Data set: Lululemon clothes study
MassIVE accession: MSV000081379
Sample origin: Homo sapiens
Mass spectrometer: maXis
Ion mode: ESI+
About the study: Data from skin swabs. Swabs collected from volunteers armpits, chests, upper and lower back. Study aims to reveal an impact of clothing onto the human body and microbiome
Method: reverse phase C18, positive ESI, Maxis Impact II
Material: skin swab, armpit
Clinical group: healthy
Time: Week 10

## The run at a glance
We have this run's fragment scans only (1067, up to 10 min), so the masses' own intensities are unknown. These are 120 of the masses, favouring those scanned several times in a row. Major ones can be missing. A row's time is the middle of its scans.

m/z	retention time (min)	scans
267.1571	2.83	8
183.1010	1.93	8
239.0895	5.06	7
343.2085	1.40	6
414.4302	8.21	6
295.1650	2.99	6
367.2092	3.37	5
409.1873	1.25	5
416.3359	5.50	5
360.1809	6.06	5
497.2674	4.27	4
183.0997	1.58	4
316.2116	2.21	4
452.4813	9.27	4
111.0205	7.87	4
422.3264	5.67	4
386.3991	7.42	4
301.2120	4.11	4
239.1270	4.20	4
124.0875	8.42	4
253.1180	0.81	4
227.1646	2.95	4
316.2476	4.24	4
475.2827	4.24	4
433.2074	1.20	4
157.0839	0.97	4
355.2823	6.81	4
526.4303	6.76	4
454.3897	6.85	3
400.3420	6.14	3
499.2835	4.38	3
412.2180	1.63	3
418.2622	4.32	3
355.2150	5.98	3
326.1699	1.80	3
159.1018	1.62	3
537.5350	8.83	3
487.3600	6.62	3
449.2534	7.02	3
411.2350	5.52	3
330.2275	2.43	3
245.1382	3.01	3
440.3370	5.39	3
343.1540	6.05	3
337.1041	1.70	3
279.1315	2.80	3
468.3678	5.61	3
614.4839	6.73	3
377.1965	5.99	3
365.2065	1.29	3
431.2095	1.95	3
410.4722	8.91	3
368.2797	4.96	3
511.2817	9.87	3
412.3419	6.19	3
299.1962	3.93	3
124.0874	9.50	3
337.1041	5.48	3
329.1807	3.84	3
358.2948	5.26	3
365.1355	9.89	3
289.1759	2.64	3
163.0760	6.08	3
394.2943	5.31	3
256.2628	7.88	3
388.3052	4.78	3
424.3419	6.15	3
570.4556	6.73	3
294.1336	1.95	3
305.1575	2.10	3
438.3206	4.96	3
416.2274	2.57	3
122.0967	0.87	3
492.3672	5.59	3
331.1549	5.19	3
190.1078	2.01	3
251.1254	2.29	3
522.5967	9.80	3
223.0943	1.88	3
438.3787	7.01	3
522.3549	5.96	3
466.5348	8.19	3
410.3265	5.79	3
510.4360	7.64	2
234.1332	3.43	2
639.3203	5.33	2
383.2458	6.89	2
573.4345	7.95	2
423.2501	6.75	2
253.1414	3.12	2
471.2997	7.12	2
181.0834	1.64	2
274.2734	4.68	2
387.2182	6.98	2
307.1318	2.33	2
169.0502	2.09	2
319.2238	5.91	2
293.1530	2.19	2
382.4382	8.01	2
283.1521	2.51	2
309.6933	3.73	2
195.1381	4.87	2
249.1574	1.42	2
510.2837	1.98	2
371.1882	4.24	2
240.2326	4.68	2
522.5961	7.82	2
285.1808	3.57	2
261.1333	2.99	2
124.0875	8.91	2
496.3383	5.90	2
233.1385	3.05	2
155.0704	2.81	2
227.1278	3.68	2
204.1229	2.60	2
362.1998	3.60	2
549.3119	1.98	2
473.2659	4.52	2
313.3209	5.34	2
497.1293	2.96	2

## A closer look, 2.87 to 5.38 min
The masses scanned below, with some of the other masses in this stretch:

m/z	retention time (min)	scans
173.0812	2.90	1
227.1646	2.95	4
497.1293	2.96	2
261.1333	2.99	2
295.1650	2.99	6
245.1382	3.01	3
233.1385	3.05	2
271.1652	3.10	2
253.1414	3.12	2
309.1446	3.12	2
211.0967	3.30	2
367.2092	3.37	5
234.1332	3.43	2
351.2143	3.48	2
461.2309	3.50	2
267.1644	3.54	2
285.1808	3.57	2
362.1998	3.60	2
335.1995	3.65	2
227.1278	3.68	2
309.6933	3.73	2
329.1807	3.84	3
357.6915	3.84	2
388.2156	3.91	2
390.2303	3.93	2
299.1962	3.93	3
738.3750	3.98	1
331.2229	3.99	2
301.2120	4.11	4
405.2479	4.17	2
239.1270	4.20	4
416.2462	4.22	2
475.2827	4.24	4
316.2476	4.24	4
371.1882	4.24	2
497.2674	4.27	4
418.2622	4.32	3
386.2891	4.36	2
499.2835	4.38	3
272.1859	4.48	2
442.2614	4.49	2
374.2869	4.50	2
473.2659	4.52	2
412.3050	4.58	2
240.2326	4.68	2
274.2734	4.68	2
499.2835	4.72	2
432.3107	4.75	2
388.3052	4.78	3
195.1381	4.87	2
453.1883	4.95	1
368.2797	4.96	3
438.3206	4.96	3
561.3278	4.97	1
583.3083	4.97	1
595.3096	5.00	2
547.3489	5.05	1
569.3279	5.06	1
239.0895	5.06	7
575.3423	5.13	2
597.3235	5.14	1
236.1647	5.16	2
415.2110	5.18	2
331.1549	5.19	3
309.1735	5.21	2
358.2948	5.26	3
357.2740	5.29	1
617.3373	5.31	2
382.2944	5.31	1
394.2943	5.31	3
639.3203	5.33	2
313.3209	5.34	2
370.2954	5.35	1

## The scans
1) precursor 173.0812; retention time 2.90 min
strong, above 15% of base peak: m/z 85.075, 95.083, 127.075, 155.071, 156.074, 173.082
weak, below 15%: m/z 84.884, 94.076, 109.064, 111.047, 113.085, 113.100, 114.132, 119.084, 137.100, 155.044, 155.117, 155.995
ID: Ion C8H13O4+, likely [M+H]+ of C8H12O4; structure open.
Annotated peaks: 173.082: precursor; 155.071: C8H11O3+ loss of H2O; 127.075: C7H11O2+ loss of CH2O2; 109.064: C7H9O+ loss of CH2O2 + H2O

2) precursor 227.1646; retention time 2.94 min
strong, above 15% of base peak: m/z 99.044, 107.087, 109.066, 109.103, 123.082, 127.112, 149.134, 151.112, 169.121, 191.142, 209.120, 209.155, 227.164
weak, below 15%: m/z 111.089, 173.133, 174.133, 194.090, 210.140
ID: Composition C13H23O3+; not identified further.
Annotated peaks: 227.164: precursor; 209.155: C13H21O2+ loss of H2O; 191.142: C13H19O+ loss of 2 H2O; 173.133: C13H17+ loss of 3 H2O; 169.121: C10H17O2+ loss of C3H6O; 151.112: C10H15O+ loss of C3H8O2; 149.134: C11H17+ loss of C2H6O3; 127.112: C8H15O+; 123.082: C8H11O+; 109.103: C8H13+; 109.066: C7H9O+; 107.087: C8H11+; 99.044: C5H7O2+

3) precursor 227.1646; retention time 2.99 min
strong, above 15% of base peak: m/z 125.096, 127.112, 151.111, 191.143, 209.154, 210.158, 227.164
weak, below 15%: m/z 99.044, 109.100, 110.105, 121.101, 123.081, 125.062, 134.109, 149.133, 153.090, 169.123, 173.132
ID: Composition C13H23O3+; not identified further.
Annotated peaks: 227.164: precursor; 209.154: C13H21O2+ loss of H2O; 191.143: C13H19O+ loss of 2 H2O; 173.132: C13H17+ loss of 3 H2O; 169.123: C10H17O2+ loss of C3H6O; 153.090: C9H13O2+ loss of C4H10O; 151.111: C10H15O+ loss of C3H8O2; 149.133: C11H17+ loss of C2H6O3; 127.112: C8H15O+; 125.096: C8H13O+; 123.081: C8H11O+; 121.101: C9H13+; 109.100: C8H13+; 99.044: C5H7O2+

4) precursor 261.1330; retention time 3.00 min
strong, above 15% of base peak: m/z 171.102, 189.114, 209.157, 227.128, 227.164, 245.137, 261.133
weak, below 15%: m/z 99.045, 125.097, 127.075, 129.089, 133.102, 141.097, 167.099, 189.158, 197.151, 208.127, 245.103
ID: Losses from the precursor: C5H8O4 to 129.089. Candidate ion formulas, none certain: C12H21O6+, score 0.87. Top candidate: [M+H]+ of C12H20O6. Assuming C12H21O6+: fragments: 245.103 C11H17O6+, 189.114 C9H17O4+, 171.102 C9H15O3+, 133.102 C10H13+, 127.075 C7H11O2+, 125.097 C8H13O+, 99.045 C5H7O2+. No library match.

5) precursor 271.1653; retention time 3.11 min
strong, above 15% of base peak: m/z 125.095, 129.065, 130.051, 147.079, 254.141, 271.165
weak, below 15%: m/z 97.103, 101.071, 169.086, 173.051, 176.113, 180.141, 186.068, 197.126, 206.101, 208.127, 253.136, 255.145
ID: Composition C13H23N2O4+; not identified further. Likely class: Carboxylic acids and derivatives.
Annotated peaks: 271.165: precursor; 254.141: C13H20NO4+ loss of NH3; 197.126: C10H17N2O2+ loss of C3H6O2; 169.086: C9H13O3+; 147.079: C10H11O+; 130.051: C5H8NO3+; 129.065: C5H9N2O2+; 125.095: C8H13O+; 101.071: C4H9N2O+; 97.103: C7H13+

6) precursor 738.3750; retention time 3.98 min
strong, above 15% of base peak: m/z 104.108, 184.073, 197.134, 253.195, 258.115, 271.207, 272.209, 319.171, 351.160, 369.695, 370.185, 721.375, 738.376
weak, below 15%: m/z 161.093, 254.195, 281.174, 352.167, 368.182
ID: Fragments with one fitting formula: 104.108 C5H14NO+. Often a marker: 104.108 (choline); isomers are possible. No formula scored well. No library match.

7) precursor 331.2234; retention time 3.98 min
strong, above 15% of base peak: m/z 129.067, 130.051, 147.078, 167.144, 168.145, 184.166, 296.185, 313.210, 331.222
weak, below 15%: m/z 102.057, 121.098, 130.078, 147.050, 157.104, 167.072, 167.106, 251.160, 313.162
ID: Ion C16H31N2O5+, likely [M+H]+ of C16H30N2O5; structure open. Likely class: Carboxylic acids and derivatives.
Annotated peaks: 331.222: precursor; 313.210: C16H29N2O4+ loss of H2O; 296.185: C16H26NO4+ loss of H2O + NH3; 251.160: C10H23N2O5+ loss of C6H8; 167.144: C11H19O+; 167.106: C10H15O2+; 147.078: C5H11N2O3+; 130.051: C5H8NO3+; 129.067: C5H9N2O2+; 121.098: C4H13N2O2+; 102.057: C4H8NO2+

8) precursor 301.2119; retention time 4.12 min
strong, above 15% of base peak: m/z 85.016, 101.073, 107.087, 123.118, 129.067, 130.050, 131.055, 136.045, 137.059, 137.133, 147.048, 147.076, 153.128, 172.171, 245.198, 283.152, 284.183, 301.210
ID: Ion C15H29N2O4+, likely [M+H]+ of C15H28N2O4; structure open.
Structure candidates for C15H28N2O4 [M+H]+, most likely first: Gln-C10:0, CCCCCCCCCC(=O)NC(CCC(N)=O)C(=O)O (14%); none of these (86%)
Annotated peaks: 301.210: precursor; 284.183: C15H26NO4+ loss of NH3; 172.171: C10H22NO+; 153.128: C10H17O+; 147.076: C5H11N2O3+; 137.133: C10H17+; 137.059: C8H9O2+; 130.050: C5H8NO3+; 129.067: C5H9N2O2+; 123.118: C9H15+; 107.087: C8H11+; 101.073: C4H9N2O+

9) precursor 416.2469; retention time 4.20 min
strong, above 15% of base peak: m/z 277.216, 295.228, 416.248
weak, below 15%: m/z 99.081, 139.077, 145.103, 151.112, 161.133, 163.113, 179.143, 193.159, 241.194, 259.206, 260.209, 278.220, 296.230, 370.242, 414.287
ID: Composition C21H38NO5S+; not identified further.
Annotated peaks: 416.248: precursor; 370.242: C20H36NO3S+ loss of CH2O2; 295.228: C18H31O3+; 241.194: C18H25+; 193.159: C13H21O+; 179.143: C12H19O+; 163.113: C11H15O+; 161.133: C12H17+; 151.112: C10H15O+; 139.077: C8H11O2+; 99.081: C6H11O+

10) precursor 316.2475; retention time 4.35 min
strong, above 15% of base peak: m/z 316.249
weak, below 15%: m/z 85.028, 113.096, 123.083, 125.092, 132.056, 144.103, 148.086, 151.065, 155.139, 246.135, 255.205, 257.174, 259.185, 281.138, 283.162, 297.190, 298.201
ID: Lipid: CAR 10:0 (C17H33NO4, [M+H]+).
Annotated peaks: 316.249: precursor; 257.174: C14H25O4+ loss of C3H9N; 144.103: C7H14NO2+; 113.096: C7H13O+; 85.028: C4H5O2+

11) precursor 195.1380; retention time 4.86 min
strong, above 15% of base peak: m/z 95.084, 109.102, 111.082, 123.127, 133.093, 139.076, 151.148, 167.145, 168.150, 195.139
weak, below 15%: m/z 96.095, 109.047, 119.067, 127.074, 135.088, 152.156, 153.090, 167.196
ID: Composition C12H19O2+; not identified further.
Structure candidates for C12H18O2 [M+H]+, most likely first: 1,7,7-trimethylbicyclo[2.2.1]heptane-2,2-dicarbaldehyde, CC1(C)C2CCC1(C)C(C=O)(C=O)C2 (14%); none of these (86%)
Annotated peaks: 195.139: precursor; 167.145: C11H19O+ loss of CO; 153.090: C9H13O2+ loss of C3H6; 151.148: C11H19+ loss of CO2; 139.076: C8H11O2+ loss of C4H8; 127.074: C7H11O2+ loss of C5H8; 111.082: C7H11O+ loss of C5H8O; 109.102: C8H13+ loss of C4H6O2; 95.084: C7H11+

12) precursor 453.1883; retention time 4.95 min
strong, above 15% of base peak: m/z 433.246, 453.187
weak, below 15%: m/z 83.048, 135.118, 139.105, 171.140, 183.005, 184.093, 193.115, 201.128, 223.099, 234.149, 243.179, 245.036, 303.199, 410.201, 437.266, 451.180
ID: Composition C24H30NaO7+; not identified further. This ion alone may not settle the call.

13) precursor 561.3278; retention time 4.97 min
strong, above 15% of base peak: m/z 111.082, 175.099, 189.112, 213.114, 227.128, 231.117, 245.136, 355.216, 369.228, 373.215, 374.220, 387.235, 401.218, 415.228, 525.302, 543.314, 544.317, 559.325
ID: Tentative composition C28H49O11+. A better scan would help confirm this.
Annotated peaks: 543.314: C28H47O10+ loss of H2O; 525.302: C28H45O9+ loss of 2 H2O; 401.218: C20H33O8+; 387.235: C20H35O7+; 369.228: C20H33O6+; 355.216: C19H31O6+; 245.136: C12H21O5+; 231.117: C18H15+; 227.128: C12H19O4+; 213.114: C11H17O4+; 189.112: C9H17O4+; 111.082: C7H11O+

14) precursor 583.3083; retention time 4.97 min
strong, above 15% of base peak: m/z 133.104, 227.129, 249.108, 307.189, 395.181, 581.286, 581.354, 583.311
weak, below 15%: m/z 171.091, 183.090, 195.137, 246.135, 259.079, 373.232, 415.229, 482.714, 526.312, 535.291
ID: Composition C28H48NaO11+; not identified further. This ion alone may not settle the call.

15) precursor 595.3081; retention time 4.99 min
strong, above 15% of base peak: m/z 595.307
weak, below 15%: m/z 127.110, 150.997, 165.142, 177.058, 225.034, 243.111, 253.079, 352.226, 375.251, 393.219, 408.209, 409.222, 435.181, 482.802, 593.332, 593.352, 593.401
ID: Tentative composition C29H48NaO11+. This ion alone may not settle the call.

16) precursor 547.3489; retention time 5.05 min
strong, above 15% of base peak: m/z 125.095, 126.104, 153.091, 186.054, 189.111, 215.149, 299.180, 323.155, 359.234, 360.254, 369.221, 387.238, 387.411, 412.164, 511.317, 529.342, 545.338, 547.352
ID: Composition C28H51O10+; not identified further. A better scan would help confirm this.
Annotated peaks: 547.352: precursor; 529.342: C28H49O9+ loss of H2O; 387.238: C20H35O7+; 299.180: C23H23+; 189.111: C9H17O4+; 153.091: C9H13O2+; 125.095: C8H13O+

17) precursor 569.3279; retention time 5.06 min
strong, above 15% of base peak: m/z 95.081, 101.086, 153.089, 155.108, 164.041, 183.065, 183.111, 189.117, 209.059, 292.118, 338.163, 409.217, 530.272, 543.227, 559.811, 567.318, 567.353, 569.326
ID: Composition C28H50NaO10+; not identified further. This ion alone may not settle the call.

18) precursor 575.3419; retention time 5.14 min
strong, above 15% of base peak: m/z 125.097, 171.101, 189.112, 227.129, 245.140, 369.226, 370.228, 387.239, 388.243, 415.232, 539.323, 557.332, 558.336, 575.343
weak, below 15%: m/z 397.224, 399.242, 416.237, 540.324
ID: Tentative composition C29H51O11+.
Annotated peaks: 575.343: precursor; 557.332: C29H49O10+ loss of H2O; 539.323: C29H47O9+ loss of 2 H2O; 415.232: C21H35O8+; 399.242: C21H35O7+; 397.224: C21H33O7+; 387.239: C20H35O7+; 369.226: C20H33O6+; 245.140: C12H21O5+; 227.129: C12H19O4+; 189.112: C9H17O4+; 171.101: C9H15O3+; 125.097: C8H13O+

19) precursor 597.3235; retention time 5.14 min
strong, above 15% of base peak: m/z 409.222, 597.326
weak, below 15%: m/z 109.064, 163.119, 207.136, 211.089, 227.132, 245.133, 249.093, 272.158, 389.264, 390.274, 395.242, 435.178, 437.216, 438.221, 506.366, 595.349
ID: Tentative composition C29H50NaO11+.
Annotated peaks: 597.326: precursor; 437.216: C21H34NaO8+; 389.264: C22H38NaO4+

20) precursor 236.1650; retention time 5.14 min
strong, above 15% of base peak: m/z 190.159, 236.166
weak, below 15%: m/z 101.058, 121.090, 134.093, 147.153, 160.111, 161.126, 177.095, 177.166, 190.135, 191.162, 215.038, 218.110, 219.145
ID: Ion C14H22NO2+, likely [M+H]+ of C14H21NO2; structure open.
Annotated peaks: 236.166: precursor; 190.159: C13H20N+ loss of CH2O2; 160.111: C11H14N+ loss of C3H8O2

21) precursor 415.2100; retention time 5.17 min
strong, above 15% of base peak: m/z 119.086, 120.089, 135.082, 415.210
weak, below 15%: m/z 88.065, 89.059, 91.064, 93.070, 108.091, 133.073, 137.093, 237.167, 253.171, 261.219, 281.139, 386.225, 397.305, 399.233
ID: Ion C24H31O6+, likely [M+H]+ of C24H30O6; structure open.
Annotated peaks: 415.210: precursor; 281.139: C15H21O5+; 135.082: C9H11O+; 119.086: C9H11+; 93.070: C7H9+

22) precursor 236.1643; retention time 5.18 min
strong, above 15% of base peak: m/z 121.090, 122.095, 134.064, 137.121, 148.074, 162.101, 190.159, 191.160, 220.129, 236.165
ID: Composition C14H22NO2+; not identified further.
Structure candidates for C14H21NO2 [M+H]+, most likely first: 2-(2,5-dimethylanilino)-2-ethylbutanoic acid, CCC(CC)(Nc1cc(C)ccc1C)C(=O)O (11%); none of these (89%)
Annotated peaks: 236.165: precursor; 190.159: C13H20N+ loss of CH2O2; 148.074: C9H10NO+ loss of C5H12O; 122.095: C8H12N+

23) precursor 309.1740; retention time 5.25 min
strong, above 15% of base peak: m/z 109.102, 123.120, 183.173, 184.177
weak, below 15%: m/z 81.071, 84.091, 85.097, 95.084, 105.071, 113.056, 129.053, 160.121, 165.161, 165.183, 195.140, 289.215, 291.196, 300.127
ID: Tentative composition C14H29O5S+.
Structure candidates for C14H28O5S [M+H]+, most likely first: 2-dodecanoyloxyethanesulfonic acid, CCCCCCCCCCCC(=O)OCCS(=O)(=O)O (38%); 2-hydroxyethylsulfonyl dodecanoate, CCCCCCCCCCCC(=O)OS(=O)(=O)CCO (4%); 2-(5-propan-2-ylnonanoyloxy)ethanesulfonic acid, CCCCC(CCCC(=O)OCCS(=O)(=O)O)C(C)C (4%); none of these (54%)
Annotated peaks: 195.140: C12H19O2+; 183.173: C12H23O+; 129.053: C6H9O3+; 109.102: C8H13+; 105.071: C8H9+; 95.084: C7H11+; 81.071: C6H9+

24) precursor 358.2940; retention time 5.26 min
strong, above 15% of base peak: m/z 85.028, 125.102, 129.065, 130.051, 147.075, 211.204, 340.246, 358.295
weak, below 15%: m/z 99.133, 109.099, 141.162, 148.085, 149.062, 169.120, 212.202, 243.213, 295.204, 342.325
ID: Tentative composition C20H40NO4+. A better scan would help confirm this.

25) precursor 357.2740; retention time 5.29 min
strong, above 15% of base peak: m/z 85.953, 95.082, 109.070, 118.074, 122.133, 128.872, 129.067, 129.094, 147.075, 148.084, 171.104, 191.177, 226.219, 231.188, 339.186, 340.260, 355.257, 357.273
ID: Tentative composition C19H37N2O4+. A better scan would help confirm this.

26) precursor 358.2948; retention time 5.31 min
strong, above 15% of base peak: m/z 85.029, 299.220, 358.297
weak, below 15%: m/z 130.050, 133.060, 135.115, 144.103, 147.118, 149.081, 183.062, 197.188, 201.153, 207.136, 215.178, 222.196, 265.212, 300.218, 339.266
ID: Fragments are those of a acylcarnitine. Mass fits CAR 13:0, C20H39NO4, as [M+H]+.
Annotated peaks: 358.297: precursor; 300.218: C16H30NO4+ loss of C4H10; 299.220: C17H31O4+ loss of C3H9N; 197.188: C13H25O+; 149.081: C6H13O4+; 147.118: C11H15+; 144.103: C7H14NO2+; 135.115: C10H15+; 130.050: C5H8NO3+; 85.029: C4H5O2+

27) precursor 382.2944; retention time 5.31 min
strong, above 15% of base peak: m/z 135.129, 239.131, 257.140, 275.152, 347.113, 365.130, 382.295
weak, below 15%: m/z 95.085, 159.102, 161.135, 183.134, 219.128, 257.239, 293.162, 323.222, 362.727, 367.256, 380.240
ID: Tentative composition C22H40NO4+. A better scan would help confirm this. Some main peaks are unassigned, so the spectrum may be mixed.

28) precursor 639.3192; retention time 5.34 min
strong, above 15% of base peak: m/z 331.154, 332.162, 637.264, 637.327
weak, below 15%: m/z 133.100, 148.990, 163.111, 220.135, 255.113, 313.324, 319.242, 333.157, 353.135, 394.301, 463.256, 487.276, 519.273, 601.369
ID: No formula scored well. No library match.

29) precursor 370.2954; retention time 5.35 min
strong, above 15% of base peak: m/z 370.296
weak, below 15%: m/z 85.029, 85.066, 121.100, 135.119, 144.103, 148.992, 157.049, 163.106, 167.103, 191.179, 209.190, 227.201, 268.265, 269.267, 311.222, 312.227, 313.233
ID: Tentative composition C21H40NO4+.
Annotated peaks: 370.296: precursor; 311.222: C18H31O4+ loss of C3H9N; 268.265: C17H34NO+; 227.201: C14H27O2+; 209.190: C14H25O+; 191.179: C14H23+; 157.049: C7H9O4+; 144.103: C7H14NO2+; 135.119: C10H15+; 121.100: C9H13+; 85.066: C5H9O+; 85.029: C4H5O2+

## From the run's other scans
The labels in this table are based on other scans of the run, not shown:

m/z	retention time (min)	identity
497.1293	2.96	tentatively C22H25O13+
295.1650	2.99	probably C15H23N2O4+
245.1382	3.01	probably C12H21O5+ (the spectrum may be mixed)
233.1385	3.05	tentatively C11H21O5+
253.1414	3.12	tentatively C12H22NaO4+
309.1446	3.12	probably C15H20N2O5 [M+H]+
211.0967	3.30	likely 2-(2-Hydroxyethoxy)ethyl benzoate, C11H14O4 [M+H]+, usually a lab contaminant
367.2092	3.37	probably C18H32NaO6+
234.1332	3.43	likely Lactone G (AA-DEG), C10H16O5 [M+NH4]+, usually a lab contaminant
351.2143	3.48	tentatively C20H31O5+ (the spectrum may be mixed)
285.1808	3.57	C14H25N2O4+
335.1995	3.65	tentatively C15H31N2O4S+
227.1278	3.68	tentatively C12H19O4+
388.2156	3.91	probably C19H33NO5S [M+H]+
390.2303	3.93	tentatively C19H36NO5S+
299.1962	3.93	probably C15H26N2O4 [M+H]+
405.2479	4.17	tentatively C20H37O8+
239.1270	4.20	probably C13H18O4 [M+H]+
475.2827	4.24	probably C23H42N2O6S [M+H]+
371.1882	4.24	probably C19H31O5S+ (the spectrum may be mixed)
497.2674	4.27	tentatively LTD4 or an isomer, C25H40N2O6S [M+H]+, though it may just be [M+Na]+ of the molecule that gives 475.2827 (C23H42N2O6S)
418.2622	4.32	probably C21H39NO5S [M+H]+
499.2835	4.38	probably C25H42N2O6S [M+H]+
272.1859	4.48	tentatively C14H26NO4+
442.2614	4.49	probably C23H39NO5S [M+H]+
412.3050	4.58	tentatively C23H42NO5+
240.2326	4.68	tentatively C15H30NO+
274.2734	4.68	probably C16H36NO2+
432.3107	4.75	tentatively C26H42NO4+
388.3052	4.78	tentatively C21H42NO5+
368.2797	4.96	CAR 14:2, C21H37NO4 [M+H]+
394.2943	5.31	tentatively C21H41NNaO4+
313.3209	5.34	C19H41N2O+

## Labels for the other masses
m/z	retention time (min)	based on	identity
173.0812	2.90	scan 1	probably C8H12O4 [M+H]+
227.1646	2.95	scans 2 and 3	C13H23O3+
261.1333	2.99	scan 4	unknown
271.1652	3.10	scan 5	C13H23N2O4+
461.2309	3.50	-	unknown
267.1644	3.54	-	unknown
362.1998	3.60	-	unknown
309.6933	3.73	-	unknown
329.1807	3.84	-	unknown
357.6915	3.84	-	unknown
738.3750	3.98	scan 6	unknown
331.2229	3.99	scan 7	probably C16H30N2O5 [M+H]+
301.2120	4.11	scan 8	probably C15H28N2O4 [M+H]+
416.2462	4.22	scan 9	C21H38NO5S+
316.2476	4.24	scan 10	CAR 10:0, C17H33NO4 [M+H]+
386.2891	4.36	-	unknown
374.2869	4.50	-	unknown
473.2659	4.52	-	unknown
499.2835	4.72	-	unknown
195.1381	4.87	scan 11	C12H19O2+
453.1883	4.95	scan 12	probably C24H30NaO7+
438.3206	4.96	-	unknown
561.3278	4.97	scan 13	tentatively C28H49O11+
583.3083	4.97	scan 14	probably C28H48NaO11+
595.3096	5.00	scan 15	tentatively C29H48NaO11+
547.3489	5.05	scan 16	probably C28H51O10+
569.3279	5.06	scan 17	probably C28H50NaO10+
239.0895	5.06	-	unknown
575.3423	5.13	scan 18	tentatively C29H51O11+
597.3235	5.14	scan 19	tentatively C29H50NaO11+
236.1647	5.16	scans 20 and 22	probably C14H21NO2 [M+H]+
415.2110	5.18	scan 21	probably C24H30O6 [M+H]+
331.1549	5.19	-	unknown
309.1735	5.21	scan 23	tentatively C14H29O5S+
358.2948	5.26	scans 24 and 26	CAR 13:0, C20H39NO4 [M+H]+
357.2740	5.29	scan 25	tentatively C19H37N2O4+
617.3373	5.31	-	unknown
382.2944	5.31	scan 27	tentatively C22H40NO4+ (the spectrum may be mixed)
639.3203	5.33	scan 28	unknown
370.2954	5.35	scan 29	tentatively C21H40NO4+